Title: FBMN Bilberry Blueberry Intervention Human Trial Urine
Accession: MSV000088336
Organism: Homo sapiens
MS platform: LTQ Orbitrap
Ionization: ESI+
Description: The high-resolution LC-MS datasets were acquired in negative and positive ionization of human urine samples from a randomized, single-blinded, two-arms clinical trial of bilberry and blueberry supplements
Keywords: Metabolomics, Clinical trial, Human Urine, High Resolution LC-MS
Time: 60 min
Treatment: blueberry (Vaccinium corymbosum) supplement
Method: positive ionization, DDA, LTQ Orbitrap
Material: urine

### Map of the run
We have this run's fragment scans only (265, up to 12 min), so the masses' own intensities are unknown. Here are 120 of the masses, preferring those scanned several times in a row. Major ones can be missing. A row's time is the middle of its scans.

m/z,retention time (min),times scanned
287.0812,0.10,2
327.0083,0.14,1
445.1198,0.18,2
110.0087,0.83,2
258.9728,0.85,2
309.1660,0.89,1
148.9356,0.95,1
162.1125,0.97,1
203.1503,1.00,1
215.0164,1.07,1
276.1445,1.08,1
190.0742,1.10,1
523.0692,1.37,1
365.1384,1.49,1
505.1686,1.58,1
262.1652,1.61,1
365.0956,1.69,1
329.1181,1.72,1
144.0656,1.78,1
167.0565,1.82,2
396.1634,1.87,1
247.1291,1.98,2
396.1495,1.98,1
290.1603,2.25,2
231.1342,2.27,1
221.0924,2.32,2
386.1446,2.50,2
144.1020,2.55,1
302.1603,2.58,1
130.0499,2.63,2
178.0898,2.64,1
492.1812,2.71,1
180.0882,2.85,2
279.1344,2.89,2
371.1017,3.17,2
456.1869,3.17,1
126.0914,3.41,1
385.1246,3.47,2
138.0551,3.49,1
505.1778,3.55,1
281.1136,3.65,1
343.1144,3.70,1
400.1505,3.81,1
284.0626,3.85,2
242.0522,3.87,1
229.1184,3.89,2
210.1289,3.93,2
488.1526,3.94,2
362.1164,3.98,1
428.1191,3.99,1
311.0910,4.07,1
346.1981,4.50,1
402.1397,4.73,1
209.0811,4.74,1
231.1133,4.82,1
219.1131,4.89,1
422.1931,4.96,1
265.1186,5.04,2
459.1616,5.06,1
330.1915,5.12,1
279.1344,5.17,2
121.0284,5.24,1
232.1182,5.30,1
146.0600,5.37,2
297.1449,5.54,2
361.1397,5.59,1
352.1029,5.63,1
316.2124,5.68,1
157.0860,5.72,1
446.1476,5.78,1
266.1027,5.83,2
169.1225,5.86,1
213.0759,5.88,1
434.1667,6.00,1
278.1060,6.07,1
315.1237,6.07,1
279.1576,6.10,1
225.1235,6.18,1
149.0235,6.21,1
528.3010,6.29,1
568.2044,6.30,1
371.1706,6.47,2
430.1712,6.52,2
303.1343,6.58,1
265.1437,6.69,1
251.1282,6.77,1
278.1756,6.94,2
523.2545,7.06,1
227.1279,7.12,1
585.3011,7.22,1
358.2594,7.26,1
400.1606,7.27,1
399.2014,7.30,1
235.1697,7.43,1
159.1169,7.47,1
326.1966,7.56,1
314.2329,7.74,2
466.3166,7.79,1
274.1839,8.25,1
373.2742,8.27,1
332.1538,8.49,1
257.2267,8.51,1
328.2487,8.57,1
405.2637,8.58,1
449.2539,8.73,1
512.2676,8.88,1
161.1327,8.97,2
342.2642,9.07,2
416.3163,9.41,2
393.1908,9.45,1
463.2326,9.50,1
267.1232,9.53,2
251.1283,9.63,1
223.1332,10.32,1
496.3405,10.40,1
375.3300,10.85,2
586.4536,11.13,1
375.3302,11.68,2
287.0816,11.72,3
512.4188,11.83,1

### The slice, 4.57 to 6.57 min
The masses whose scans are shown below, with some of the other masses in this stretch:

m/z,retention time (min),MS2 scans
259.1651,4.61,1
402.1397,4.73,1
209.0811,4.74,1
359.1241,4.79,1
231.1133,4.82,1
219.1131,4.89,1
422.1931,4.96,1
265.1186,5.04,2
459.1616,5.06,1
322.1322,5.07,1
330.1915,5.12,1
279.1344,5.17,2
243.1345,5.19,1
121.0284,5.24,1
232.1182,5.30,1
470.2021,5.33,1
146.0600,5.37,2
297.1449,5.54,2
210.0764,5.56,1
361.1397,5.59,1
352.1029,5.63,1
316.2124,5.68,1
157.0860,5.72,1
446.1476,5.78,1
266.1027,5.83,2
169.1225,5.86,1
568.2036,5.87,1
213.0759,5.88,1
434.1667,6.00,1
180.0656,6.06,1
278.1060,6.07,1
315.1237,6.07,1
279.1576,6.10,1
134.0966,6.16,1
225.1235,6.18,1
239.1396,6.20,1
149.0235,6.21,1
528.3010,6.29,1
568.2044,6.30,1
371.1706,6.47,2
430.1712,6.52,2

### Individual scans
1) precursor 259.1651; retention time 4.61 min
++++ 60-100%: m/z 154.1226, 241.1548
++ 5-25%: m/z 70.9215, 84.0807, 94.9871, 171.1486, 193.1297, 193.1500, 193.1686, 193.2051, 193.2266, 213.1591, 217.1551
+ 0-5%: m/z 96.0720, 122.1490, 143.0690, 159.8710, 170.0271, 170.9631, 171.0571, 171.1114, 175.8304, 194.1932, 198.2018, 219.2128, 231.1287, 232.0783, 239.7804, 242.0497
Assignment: Ion C12H23N2O4+, likely [M+H]+ of C12H22N2O4; structure open. (p = 0.81).
Assigned peaks:
- 84.0807 = C5H10N+
- 143.0690 = C7H11O3+
- 154.1226 = C9H16NO+
- 171.1486 = C9H19N2O+
- 213.1591 = C11H21N2O2+
- 217.1551 = C10H21N2O3+
- 241.1548 = C12H21N2O3+

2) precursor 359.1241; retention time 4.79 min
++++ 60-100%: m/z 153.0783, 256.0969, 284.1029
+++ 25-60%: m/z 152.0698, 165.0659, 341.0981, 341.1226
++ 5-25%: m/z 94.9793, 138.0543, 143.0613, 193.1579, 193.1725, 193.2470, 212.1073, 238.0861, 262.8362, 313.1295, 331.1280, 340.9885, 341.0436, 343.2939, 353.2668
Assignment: Precursor loses CO to 331.1280. Ranked ion formulas (unconfirmed): C18H19N2O6+ 0.28.

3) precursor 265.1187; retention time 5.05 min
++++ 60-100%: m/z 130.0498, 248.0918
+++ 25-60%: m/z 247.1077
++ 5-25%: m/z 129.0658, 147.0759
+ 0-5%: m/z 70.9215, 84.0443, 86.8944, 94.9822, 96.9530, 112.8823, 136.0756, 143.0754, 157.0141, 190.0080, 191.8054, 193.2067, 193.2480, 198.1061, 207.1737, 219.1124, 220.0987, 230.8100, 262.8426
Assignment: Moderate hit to Phenylacetylglutamine, NC(=O)CCC(NC(=O)Cc1ccccc1)C(=O)O; C13H16N2O4 as [M+H]+. The formula is firmer than the structure. (Organic acids and derivatives > Carboxylic acids and derivatives).
Assigned peaks:
- 84.0443 = C4H6NO+
- 129.0658 = C5H9N2O2+
- 130.0498 = C5H8NO3+
- 136.0756 = C8H10NO+
- 147.0759 = C5H11N2O3+
- 247.1077 = C13H15N2O3+
- 248.0918 = C13H14NO4+

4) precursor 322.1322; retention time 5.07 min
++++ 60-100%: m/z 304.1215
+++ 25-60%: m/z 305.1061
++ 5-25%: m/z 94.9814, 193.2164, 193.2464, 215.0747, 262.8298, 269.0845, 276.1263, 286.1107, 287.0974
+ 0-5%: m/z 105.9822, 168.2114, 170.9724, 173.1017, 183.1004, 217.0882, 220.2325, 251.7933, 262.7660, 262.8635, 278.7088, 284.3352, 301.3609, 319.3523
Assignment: Ion C13H24NO6S+, likely [M+H]+ of C13H23NO6S; structure open. (p = 0.88). Class: Carboxylic acids and derivatives. A better scan would help confirm this.
Assigned peaks:
- 217.0882 = C10H17O3S+
- 269.0845 = C13H17O4S+
- 276.1263 = C12H22NO4S+
- 286.1107 = C13H20NO4S+
- 304.1215 = C13H22NO5S+

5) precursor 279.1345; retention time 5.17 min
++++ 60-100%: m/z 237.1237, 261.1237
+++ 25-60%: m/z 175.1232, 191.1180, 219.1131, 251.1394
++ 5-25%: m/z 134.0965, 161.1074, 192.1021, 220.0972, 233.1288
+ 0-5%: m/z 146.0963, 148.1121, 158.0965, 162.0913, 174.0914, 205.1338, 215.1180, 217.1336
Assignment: Ion C14H19N2O4+, likely [M+H]+ of C14H18N2O4; structure open. (p = 0.95).
Assigned peaks:
- 134.0965 = C9H12N+
- 161.1074 = C10H13N2+
- 175.1232 = C11H15N2+
- 191.1180 = C11H15N2O+
- 192.1021 = C11H14NO2+
- 219.1131 = C12H15N2O2+
- 220.0972 = C12H14NO3+
- 233.1288 = C13H17N2O2+
- 237.1237 = C12H17N2O3+
- 251.1394 = C13H19N2O3+
- 261.1237 = C14H17N2O3+

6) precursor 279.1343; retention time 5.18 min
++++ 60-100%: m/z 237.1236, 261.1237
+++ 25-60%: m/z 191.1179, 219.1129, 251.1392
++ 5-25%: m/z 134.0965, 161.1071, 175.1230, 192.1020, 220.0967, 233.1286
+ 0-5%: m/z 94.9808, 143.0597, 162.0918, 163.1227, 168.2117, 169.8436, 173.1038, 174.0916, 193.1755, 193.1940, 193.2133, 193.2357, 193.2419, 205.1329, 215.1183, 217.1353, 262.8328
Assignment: Ion C14H19N2O4+, likely [M+H]+ of C14H18N2O4; structure open. (p = 0.95).
Assigned peaks:
- 134.0965 = C9H12N+
- 161.1071 = C10H13N2+
- 175.1230 = C11H15N2+
- 191.1179 = C11H15N2O+
- 192.1020 = C11H14NO2+
- 219.1129 = C12H15N2O2+
- 220.0967 = C12H14NO3+
- 233.1286 = C13H17N2O2+
- 237.1236 = C12H17N2O3+
- 251.1392 = C13H19N2O3+
- 261.1237 = C14H17N2O3+

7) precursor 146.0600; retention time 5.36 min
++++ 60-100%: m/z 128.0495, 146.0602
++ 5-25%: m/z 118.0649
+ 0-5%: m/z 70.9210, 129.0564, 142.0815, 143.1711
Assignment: The ion is C9H8NO+. (p = 1.00).
Assigned peaks:
- 118.0649 = C8H8N+
- 128.0495 = C9H6N+
- 146.0602 = C9H8NO+ precursor

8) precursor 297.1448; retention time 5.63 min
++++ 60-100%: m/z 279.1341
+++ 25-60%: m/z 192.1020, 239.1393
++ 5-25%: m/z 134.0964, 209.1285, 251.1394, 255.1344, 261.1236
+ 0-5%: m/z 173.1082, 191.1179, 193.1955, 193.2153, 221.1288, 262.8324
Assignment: Ion C14H21N2O5+, likely [M+H]+ of C14H20N2O5; structure open. (p = 0.93). Class: Carboxylic acids and derivatives.
Assigned peaks:
- 134.0964 = C9H12N+
- 192.1020 = C11H14NO2+
- 209.1285 = C11H17N2O2+
- 221.1288 = C12H17N2O2+
- 239.1393 = C12H19N2O3+
- 251.1394 = C13H19N2O3+
- 261.1236 = C14H17N2O3+
- 279.1341 = C14H19N2O4+

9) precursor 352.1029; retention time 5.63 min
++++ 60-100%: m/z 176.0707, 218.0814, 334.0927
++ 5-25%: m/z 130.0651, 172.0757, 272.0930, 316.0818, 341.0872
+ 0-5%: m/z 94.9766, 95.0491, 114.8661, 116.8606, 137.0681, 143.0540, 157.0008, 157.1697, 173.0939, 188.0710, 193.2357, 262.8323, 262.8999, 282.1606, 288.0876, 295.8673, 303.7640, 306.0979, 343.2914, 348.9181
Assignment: Ion C16H18NO8+, likely [M+H]+ of C16H17NO8; structure open. (p = 0.98).
Assigned peaks:
- 130.0651 = C9H8N+
- 172.0757 = C11H10NO+
- 176.0707 = C10H10NO2+
- 188.0710 = C11H10NO2+
- 218.0814 = C12H12NO3+
- 316.0818 = C16H14NO6+
Possible structures for C16H17NO8 [M+H]+ (probability):
- O=C(O)Cc1cn(C2OC(C(=O)O)C(O)C(O)C2O)c2ccccc12 (in silico), p=0.17
- not listed, p=0.83

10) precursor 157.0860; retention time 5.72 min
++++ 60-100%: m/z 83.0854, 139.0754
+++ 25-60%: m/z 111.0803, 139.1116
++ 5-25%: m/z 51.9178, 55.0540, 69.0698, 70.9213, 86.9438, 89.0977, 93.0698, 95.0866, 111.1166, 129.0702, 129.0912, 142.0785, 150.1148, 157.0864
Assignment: The ion is C8H13O3+. (p = 1.00).
Assigned peaks:
- 55.0540 = C4H7+
- 69.0698 = C5H9+
- 83.0854 = C6H11+
- 93.0698 = C7H9+
- 111.0803 = C7H11O+
- 129.0912 = C7H13O2+
- 139.0754 = C8H11O2+
- 157.0864 = C8H13O3+ precursor
Possible structures (probability):
- 3,3,5-trimethyloxane-2,6-dione, CC1CC(C)(C)C(=O)OC1=O as [M+H]+, p=0.14
- 3-methyl-4-propan-2-yloxolane-2,5-dione, CC(C)C1C(=O)OC(=O)C1C as [M+H]+, p=0.04
- Suberic acid, O=C(O)CCCCCCC(=O)O as [M+H-H2O]+, p=0.04
- not listed, p=0.78

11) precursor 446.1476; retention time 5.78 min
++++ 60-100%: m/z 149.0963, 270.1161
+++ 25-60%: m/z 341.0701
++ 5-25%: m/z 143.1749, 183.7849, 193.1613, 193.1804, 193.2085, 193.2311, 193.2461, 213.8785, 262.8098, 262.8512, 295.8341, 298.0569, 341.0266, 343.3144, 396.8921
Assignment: Precursor loses C6H8O6 to 270.1161.

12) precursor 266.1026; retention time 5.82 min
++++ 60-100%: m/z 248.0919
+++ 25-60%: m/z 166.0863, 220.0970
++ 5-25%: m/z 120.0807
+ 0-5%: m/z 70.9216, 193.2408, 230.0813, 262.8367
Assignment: Ion C13H16NO5+, likely [M+H]+ of C13H15NO5; structure open. (p = 0.98). Class: Carboxylic acids and derivatives.
Assigned peaks:
- 120.0807 = C8H10N+
- 166.0863 = C9H12NO2+
- 220.0970 = C12H14NO3+
- 248.0919 = C13H14NO4+
Possible structures for C13H15NO5 [M+H]+ (probability):
- N-succinyl-phenylalanine, O=C(O)CCC(=O)NC(Cc1ccccc1)C(=O)O, p=0.45
- not listed, p=0.55

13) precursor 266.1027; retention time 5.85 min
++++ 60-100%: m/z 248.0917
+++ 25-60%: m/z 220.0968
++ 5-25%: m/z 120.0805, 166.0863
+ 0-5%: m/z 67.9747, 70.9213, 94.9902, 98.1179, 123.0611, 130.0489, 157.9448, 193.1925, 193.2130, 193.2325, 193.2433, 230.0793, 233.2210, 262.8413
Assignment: Ion C13H16NO5+, likely [M+H]+ of C13H15NO5; structure open. (p = 0.98). Class: Carboxylic acids and derivatives.
Assigned peaks:
- 120.0805 = C8H10N+
- 166.0863 = C9H12NO2+
- 220.0968 = C12H14NO3+
- 248.0917 = C13H14NO4+
Possible structures for C13H15NO5 [M+H]+ (probability):
- N-succinyl-phenylalanine, O=C(O)CCC(=O)NC(Cc1ccccc1)C(=O)O, p=0.45
- not listed, p=0.55

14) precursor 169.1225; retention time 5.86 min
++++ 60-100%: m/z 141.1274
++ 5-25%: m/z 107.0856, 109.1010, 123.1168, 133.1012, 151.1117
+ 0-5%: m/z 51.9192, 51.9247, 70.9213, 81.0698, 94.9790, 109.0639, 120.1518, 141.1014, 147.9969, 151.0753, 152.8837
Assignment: The ion is C10H17O2+. (p = 1.00).
Assigned peaks:
- 107.0856 = C8H11+
- 109.1010 = C8H13+
- 123.1168 = C9H15+
- 133.1012 = C10H13+
- 141.1274 = C9H17O+
- 151.1117 = C10H15O+

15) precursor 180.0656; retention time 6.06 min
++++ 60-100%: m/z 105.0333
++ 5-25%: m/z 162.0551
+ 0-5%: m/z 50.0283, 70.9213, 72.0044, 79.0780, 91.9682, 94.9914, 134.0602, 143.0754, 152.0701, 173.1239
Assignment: C9H9NO3, seen as [M+H]+; assigned to Hippuric acid, O=C(O)CNC(=O)c1ccccc1. (p = 0.91). Class: Benzene and substituted derivatives.
Assigned peaks:
- 105.0333 = C7H5O+ benzoyl
- 162.0551 = C9H8NO2+
Possible structures for C9H9NO3 [M+H]+ (probability):
- Hippuric acid, O=C(O)CNC(=O)c1ccccc1, p=0.91
- not listed, p=0.09

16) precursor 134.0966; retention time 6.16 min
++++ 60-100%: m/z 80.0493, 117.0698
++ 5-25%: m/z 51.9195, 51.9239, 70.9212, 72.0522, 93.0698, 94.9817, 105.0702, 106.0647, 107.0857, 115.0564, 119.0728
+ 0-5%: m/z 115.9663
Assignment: The ion is C9H12N+. (p = 1.00).
Assigned peaks:
- 80.0493 = C5H6N+
- 93.0698 = C7H9+
- 105.0702 = C8H9+
- 106.0647 = C7H8N+
- 107.0857 = C8H11+
- 117.0698 = C9H9+

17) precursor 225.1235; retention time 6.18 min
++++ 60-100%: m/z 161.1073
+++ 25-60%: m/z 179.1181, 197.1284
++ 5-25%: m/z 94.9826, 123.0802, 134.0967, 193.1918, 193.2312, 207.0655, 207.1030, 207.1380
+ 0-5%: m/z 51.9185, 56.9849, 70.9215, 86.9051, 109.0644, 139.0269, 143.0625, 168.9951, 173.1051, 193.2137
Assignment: Ion C11H17N2O3+, likely [M+H]+ of C11H16N2O3; structure open. (p = 0.81).
Assigned peaks:
- 123.0802 = C8H11O+
- 134.0967 = C9H12N+
- 161.1073 = C10H13N2+
- 179.1181 = C10H15N2O+
- 197.1284 = C10H17N2O2+

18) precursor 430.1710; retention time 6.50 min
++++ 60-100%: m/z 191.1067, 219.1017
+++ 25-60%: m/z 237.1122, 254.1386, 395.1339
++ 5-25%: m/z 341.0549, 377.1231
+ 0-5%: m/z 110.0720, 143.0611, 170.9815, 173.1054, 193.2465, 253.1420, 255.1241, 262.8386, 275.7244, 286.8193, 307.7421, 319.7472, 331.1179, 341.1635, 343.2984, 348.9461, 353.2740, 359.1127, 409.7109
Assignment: The ion is C19H28NO10+. (p = 0.98).
Assigned peaks:
- 191.1067 = C12H15O2+
- 219.1017 = C13H15O3+
- 237.1122 = C13H17O4+
- 253.1420 = C14H21O4+
- 254.1386 = C13H20NO4+
- 331.1179 = C18H19O6+
- 359.1127 = C19H19O7+
- 377.1231 = C19H21O8+
- 395.1339 = C19H23O9+

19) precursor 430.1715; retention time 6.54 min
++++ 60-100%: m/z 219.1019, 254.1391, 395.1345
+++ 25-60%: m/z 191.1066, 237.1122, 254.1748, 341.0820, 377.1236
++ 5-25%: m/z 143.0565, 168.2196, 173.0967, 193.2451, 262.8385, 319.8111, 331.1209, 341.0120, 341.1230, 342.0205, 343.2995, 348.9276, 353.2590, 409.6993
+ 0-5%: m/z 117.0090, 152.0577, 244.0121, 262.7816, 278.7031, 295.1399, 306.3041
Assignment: The ion is C19H28NO10+. (p = 0.98).
Assigned peaks:
- 173.0967 = C12H13O+
- 191.1066 = C12H15O2+
- 219.1019 = C13H15O3+
- 237.1122 = C13H17O4+
- 254.1391 = C13H20NO4+
- 254.1748 = C14H24NO3+
- 341.1230 = C16H21O8+
- 377.1236 = C19H21O8+

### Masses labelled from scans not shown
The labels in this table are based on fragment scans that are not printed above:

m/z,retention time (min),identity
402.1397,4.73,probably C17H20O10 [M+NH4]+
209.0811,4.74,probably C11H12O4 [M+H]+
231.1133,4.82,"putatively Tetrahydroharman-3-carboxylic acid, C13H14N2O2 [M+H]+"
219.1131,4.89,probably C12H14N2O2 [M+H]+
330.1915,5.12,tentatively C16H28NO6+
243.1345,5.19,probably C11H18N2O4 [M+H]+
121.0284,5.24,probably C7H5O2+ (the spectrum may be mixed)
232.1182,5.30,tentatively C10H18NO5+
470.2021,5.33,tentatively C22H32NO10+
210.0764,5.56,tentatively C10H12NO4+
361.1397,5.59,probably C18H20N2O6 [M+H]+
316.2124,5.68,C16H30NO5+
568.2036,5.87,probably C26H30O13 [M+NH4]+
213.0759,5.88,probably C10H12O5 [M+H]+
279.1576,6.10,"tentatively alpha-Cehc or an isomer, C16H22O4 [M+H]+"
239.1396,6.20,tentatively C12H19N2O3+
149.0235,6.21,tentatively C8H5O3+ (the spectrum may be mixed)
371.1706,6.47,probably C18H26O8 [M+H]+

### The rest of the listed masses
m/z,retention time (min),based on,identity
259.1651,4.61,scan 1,probably C12H22N2O4 [M+H]+
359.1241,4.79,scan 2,unknown
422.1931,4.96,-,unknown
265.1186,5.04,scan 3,"tentatively Phenylacetylglutamine or an isomer, C13H16N2O4 [M+H]+"
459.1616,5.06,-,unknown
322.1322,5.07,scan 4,probably C13H23NO6S [M+H]+
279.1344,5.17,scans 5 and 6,probably C14H18N2O4 [M+H]+
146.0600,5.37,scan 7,C9H8NO+
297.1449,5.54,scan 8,probably C14H20N2O5 [M+H]+
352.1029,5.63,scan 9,probably C16H17NO8 [M+H]+
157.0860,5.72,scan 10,C8H13O3+
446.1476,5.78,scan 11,unknown
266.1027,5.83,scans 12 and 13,probably C13H15NO5 [M+H]+
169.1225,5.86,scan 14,C10H17O2+
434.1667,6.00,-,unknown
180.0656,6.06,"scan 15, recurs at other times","Hippuric acid, C9H9NO3 [M+H]+ (perhaps background, or a peak's tail)"
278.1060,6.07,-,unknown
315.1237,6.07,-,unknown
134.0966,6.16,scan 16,C9H12N+
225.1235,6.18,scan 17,probably C11H16N2O3 [M+H]+
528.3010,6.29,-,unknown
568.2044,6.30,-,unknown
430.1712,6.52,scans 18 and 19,C19H28NO10+